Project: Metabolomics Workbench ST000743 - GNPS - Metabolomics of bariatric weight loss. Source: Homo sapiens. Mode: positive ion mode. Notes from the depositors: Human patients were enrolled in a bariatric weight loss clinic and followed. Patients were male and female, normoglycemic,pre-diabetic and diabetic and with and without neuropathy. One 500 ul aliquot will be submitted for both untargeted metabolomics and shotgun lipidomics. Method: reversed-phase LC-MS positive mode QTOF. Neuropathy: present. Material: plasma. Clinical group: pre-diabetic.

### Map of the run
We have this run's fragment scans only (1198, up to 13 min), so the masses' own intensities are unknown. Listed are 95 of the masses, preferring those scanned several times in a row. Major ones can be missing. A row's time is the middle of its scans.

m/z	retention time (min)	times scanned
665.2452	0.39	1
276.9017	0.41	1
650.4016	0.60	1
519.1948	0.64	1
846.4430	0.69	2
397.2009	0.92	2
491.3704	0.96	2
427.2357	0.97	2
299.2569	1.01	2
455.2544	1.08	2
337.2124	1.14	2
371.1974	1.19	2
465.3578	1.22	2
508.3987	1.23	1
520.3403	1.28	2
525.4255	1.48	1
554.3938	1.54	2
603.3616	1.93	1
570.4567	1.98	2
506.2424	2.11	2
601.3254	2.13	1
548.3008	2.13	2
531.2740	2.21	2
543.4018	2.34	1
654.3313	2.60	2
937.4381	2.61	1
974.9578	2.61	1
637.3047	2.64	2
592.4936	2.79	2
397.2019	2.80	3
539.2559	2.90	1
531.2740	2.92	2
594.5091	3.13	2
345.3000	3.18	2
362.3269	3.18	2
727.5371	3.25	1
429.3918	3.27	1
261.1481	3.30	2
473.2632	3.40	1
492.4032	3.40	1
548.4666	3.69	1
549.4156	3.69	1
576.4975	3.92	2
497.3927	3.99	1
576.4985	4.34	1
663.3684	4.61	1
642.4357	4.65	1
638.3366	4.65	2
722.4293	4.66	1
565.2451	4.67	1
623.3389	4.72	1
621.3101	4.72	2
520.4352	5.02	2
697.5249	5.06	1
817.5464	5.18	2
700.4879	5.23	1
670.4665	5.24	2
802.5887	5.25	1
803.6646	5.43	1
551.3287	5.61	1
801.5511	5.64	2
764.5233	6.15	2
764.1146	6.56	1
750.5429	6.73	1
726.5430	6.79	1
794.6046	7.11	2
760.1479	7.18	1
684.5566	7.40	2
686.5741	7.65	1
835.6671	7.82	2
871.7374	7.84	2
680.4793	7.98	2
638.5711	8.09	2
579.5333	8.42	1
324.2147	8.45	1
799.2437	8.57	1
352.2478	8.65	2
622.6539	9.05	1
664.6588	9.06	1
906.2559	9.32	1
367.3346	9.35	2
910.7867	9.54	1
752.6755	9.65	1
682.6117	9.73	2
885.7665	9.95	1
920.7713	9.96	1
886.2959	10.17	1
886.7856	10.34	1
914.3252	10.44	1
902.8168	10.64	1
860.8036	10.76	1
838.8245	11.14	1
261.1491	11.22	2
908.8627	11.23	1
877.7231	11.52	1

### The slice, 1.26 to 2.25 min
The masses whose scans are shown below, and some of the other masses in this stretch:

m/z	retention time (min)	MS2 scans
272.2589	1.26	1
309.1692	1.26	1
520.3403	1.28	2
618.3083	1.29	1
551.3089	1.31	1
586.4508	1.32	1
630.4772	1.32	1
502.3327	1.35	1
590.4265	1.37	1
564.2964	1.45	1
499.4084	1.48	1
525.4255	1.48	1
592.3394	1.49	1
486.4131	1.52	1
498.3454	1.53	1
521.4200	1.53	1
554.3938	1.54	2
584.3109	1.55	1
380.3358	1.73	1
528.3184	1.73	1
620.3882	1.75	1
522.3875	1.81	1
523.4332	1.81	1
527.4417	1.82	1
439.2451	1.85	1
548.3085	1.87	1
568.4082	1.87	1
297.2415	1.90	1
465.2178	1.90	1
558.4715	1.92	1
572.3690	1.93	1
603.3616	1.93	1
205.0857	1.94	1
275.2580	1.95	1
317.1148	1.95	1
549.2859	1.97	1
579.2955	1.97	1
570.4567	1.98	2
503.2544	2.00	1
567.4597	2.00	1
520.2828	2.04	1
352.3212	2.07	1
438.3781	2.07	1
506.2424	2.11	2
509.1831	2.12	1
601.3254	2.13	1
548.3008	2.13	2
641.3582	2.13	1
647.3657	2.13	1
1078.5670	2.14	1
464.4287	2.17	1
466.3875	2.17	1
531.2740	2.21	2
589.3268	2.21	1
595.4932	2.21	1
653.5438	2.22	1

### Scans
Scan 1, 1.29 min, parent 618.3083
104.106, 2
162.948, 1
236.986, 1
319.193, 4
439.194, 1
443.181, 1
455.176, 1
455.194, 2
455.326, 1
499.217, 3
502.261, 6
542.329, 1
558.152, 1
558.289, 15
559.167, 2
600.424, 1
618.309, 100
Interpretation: Mass differences fit C2H4O2 to 558.289. Small ions: 104.106 C5H14NO+. Formula: undetermined. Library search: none.

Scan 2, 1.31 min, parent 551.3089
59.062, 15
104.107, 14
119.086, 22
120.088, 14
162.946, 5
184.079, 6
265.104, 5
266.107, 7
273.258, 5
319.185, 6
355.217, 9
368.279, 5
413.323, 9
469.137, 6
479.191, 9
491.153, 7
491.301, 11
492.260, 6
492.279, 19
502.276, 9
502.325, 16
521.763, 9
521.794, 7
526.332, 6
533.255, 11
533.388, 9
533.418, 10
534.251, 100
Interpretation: Small ions: 119.086 C9H11+, 104.107 C5H14NO+. Formula: undetermined. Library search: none.

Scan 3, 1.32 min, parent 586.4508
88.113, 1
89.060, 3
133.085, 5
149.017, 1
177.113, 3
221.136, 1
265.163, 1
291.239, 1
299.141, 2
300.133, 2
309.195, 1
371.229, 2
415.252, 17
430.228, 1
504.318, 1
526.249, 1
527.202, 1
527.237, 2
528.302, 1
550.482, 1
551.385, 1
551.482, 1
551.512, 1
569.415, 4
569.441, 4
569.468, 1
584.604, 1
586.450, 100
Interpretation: Tentative composition C29H64NO10+.
Possible structures for C29H60O10 [M+NH4]+ (probability): CCCCCCCCCCCOCCOCCOCCOCCOCCOCCOCCOCCOCCO, p=50% | none of these, p=50%
Annotated peaks: 89.060 C4H9O2+ | 133.085 C6H13O3+ | 265.163 C12H25O6+ | 371.229 C16H35O9+ | 415.252 C18H39O10+ | 586.450 C29H64NO10+ (precursor)

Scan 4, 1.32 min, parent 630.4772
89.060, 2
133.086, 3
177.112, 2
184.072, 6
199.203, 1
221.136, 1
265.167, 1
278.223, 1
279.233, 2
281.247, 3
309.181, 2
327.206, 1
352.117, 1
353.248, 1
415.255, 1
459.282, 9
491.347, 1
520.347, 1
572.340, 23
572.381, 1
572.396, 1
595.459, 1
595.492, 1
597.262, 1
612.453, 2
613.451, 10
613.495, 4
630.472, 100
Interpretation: Mass differences fit NH3 to 613.451. Small ions: 133.086 C6H13O3+, 89.060 C4H9O2+. Formula: undetermined. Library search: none.

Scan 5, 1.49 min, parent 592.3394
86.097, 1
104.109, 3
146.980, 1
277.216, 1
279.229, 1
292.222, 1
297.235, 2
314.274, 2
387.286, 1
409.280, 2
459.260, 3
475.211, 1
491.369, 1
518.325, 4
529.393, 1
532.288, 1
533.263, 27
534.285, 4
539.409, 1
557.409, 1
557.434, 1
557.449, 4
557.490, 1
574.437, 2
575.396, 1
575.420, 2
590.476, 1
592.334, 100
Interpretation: A weak lead: LPC 22:5, C30H52NO7P, [M+Na]+.
Annotated peaks: 387.286 C23H40NaO3+ | 518.325 C26H49NO7P+ | 533.263 C27H43NaO7P+ | 592.334 C30H52NNaO7P+ (precursor)

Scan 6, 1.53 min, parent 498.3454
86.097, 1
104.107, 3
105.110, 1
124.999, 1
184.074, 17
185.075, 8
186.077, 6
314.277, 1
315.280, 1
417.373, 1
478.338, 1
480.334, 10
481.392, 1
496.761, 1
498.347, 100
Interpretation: Tentative composition C24H51NO7P+. The selected precursor is its M+2 isotope peak.

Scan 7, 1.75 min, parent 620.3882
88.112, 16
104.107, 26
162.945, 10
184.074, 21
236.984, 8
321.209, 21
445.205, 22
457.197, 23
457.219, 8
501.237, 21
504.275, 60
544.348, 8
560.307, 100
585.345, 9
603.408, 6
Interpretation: Tentative composition C31H59NO9P+.

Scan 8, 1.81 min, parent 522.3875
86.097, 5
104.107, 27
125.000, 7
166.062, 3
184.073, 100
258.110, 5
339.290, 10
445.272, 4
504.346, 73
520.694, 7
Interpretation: A weak lead: LPC O-19:1, C27H56NO6P, [M+H]+.
Annotated peaks: 86.097 C5H12N+ | 104.107 C5H14NO+ | 125.000 C2H6O4P+ | 184.073 C5H15NO4P+ | 258.110 C8H21NO6P+ | 339.290 C21H39O3+

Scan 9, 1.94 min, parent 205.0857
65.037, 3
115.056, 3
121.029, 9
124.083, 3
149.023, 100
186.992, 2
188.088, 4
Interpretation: [M+H-H2O]+ of C12H14O4; probably Monobutyl phthalate, CCCCOC(=O)c1ccccc1C(=O)O or a near isomer. Likely class: Benzene and substituted derivatives.
Possible structures for C12H14O4 [M+H-H2O]+ (probability): Monobutyl phthalate, CCCCOC(=O)c1ccccc1C(=O)O, p=38% | none of these, p=62%
Annotated peaks: 121.029 C7H5O2+ | 149.023 C8H5O3+

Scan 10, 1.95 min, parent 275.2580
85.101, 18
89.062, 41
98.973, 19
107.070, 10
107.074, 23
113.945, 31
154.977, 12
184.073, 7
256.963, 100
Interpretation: Small ions: 107.070 C4H11O3+, 85.101 C6H13+. Formula: undetermined. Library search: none.

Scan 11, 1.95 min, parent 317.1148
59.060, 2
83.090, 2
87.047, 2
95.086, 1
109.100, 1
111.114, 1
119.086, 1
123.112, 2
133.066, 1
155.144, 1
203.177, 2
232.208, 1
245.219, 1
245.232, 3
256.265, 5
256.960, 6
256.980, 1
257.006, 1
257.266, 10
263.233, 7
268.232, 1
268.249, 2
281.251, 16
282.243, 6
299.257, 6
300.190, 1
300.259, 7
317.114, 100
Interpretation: Small ions: 119.086 C9H11+, 95.086 C7H11+, 59.060 C2H7N2+. Formula: undetermined. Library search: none.

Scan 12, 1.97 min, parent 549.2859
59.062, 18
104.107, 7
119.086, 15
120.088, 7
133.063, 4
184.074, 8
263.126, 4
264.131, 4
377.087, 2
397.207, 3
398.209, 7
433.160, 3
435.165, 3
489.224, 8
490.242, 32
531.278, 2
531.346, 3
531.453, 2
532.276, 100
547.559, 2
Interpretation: Small ions: 119.086 C9H11+, 104.107 C5H14NO+. Formula: undetermined. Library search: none.

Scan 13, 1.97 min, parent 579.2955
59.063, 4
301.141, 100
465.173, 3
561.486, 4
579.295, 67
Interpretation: Tentative composition C32H44NaO8+. This scan alone may not settle the call.
Annotated peaks: 301.141 C16H22NaO4+ | 579.295 C32H44NaO8+ (precursor)

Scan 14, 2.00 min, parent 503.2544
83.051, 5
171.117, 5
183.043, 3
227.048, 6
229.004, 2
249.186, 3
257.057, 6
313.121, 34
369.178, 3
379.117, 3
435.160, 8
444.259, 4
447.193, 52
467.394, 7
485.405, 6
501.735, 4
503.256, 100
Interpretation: Mass differences fit C4H8 to 447.193. Small ions: 171.117 C13H15+. Formula: undetermined. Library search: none.

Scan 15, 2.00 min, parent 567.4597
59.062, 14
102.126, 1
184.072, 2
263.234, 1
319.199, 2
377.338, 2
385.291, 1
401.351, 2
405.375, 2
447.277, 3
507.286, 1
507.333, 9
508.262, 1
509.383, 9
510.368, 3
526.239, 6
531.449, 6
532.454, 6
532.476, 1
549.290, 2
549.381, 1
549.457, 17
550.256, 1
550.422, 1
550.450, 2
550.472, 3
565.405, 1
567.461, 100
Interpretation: Tentative composition C29H63N2O8+. This ion alone may not settle the call.

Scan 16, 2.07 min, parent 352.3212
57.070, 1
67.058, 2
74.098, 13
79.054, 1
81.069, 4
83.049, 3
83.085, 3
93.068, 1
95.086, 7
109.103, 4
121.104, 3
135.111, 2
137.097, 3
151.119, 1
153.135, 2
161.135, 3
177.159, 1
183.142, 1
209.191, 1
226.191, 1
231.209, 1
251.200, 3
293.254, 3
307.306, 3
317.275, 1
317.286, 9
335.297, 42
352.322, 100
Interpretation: Composition C22H42NO2+; not identified further. This scan alone may not settle the call.

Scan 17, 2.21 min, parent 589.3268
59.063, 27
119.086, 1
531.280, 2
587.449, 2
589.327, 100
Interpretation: Tentative composition C35H45N2O6+. This ion alone may not settle the call.

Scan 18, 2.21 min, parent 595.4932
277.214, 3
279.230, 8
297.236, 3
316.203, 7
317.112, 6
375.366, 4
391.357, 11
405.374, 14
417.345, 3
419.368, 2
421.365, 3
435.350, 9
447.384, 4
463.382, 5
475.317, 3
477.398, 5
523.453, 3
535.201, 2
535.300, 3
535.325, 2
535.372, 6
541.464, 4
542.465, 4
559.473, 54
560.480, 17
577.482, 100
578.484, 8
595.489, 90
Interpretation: Mass differences fit H2O to 577.482, 2 H2O to 559.473. Tentative formulas, best first: C37H63N4O2+, score 0.22. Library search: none.

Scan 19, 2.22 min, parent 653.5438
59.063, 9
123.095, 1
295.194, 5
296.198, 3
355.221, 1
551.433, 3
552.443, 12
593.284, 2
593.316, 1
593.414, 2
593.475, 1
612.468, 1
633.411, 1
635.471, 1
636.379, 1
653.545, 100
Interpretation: Tentative composition C38H73N2O6+. This ion alone may not settle the call.

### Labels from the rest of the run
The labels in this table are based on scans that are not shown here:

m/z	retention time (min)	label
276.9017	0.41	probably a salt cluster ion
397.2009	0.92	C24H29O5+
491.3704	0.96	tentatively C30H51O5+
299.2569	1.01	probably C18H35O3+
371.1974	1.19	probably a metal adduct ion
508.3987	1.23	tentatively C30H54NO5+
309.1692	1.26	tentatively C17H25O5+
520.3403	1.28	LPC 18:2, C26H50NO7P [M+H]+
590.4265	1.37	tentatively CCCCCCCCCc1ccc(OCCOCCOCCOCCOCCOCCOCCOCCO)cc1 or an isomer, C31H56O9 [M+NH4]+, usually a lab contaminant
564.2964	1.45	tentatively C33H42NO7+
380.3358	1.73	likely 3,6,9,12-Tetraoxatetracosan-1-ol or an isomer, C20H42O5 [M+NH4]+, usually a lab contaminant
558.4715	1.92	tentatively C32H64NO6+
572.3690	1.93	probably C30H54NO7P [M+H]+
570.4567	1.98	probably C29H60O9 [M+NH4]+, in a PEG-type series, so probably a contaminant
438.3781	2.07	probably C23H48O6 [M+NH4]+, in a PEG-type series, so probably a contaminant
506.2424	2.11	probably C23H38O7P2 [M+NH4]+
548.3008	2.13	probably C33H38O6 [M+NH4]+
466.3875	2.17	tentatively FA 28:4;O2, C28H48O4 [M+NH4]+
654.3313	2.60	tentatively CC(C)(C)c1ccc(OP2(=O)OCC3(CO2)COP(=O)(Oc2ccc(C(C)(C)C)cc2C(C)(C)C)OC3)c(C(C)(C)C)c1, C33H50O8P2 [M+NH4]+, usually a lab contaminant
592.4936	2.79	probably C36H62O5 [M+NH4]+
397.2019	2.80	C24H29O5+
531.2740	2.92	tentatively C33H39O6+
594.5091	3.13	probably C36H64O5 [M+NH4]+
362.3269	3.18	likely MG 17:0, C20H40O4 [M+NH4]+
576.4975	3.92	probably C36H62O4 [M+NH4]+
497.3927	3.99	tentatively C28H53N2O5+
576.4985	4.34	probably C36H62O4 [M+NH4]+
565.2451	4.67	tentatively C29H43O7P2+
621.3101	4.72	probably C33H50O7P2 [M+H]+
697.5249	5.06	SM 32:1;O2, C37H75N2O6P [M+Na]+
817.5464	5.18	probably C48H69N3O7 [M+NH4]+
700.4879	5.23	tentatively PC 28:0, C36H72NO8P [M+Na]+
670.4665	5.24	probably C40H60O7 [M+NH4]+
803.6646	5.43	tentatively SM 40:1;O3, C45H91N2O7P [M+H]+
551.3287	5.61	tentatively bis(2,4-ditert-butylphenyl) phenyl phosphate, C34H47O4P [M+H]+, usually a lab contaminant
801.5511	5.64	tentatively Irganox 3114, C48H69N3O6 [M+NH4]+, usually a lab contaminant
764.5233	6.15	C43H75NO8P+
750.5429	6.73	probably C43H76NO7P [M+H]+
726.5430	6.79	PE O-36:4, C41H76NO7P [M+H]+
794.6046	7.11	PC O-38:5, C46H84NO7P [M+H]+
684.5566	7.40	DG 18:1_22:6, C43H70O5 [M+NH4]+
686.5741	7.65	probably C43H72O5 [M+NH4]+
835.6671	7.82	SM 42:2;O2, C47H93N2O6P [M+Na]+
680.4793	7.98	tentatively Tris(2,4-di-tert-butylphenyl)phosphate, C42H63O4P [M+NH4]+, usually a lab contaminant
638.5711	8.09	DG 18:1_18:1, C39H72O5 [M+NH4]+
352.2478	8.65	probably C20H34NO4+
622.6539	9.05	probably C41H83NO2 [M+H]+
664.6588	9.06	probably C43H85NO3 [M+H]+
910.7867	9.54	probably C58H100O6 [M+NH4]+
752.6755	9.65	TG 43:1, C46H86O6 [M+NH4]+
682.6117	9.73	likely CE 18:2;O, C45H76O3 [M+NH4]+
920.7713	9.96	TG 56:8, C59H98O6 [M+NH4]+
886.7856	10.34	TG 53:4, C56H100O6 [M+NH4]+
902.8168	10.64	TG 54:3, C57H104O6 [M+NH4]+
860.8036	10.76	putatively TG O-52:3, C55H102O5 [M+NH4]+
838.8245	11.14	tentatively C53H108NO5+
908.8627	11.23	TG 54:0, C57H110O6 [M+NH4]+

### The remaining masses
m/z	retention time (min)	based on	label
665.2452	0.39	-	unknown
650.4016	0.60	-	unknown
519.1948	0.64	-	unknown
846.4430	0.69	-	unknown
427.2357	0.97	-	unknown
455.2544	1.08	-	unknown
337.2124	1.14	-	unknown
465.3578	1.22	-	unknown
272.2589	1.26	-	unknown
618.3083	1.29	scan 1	unknown
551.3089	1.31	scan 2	unknown
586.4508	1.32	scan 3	tentatively C29H64NO10+
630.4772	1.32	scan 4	unknown
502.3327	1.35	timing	probably [M+H-H2O]+ of the molecule that gives 520.3403 (LPC 18:2)
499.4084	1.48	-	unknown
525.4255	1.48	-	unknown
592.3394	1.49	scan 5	tentatively LPC 22:5, C30H52NO7P [M+Na]+
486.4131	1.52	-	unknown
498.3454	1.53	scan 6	perhaps an isotope peak of C24H51NO7P+
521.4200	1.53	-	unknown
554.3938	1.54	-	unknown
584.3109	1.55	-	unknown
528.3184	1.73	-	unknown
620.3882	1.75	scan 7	tentatively C31H59NO9P+
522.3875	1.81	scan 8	tentatively LPC O-19:1, C27H56NO6P [M+H]+
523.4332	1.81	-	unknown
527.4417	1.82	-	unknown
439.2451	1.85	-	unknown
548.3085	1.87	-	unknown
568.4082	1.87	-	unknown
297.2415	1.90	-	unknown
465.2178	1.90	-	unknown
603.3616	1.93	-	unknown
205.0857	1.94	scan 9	likely Monobutyl phthalate or an isomer, C12H14O4 [M+H-H2O]+, usually a lab contaminant
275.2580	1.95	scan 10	unknown
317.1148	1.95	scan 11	unknown
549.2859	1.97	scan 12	unknown
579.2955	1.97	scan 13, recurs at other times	tentatively C32H44NaO8+ (perhaps background, or a peak's tail)
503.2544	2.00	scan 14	unknown
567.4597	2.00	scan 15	tentatively C29H63N2O8+
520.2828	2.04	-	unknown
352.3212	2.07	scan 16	probably C22H42NO2+
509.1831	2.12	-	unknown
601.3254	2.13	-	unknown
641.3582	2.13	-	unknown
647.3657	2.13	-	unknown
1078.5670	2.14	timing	probably [2M+NH4]+ of the molecule that gives 548.3008 (C33H38O6)
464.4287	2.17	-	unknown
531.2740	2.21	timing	probably [M+H]+ of the molecule that gives 548.3008 (C33H38O6)
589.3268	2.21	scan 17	tentatively C35H45N2O6+
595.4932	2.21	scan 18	unknown
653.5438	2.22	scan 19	tentatively C38H73N2O6+
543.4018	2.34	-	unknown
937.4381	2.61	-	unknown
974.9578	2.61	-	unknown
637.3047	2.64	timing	probably [M+H]+ of the molecule that gives 654.3313 (C33H50O8P2), usually a lab contaminant
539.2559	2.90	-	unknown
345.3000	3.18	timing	probably [M+H]+ of the molecule that gives 362.3269 (likely MG 17:0)
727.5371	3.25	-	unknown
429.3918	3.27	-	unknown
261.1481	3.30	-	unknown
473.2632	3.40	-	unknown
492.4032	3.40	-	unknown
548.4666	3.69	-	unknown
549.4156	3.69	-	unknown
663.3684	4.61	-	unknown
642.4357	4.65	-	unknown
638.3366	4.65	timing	probably [M+NH4]+ of the molecule that gives 621.3101 (C33H50O7P2)
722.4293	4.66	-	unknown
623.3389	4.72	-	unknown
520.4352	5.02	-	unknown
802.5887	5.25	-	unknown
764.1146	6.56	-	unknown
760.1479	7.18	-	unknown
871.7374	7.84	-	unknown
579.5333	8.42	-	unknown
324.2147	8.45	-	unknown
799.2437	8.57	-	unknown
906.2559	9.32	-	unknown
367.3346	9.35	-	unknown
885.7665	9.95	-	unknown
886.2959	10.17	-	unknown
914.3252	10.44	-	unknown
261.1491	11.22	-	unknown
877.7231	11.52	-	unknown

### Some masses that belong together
- At 1.28 min, 2 masses probably come from one molecule, LPC 18:2 (C26H50NO7P): 520.3403 [M+H]+ and 502.3327 [M+H-H2O]+.
- At 2.13 min, 3 masses probably come from one molecule, C33H38O6: 548.3008 [M+NH4]+, 531.2740 [M+H]+ and 1078.5670 [2M+NH4]+.
- At 2.60 min, 2 masses probably come from one molecule, tentatively CC(C)(C)c1ccc(OP2(=O)OCC3(CO2)COP(=O)(Oc2ccc(C(C)(C)C)cc2C(C)(C)C)OC3)c(C(C)(C)C)c1 (C33H50O8P2), usually a lab contaminant: 654.3313 [M+NH4]+ and 637.3047 [M+H]+.
- At 3.18 min, 2 masses probably come from one molecule, likely MG 17:0 (C20H40O4): 362.3269 [M+NH4]+ and 345.3000 [M+H]+.
- At 4.72 min, 2 masses probably come from one molecule, C33H50O7P2: 621.3101 [M+H]+ and 638.3366 [M+NH4]+.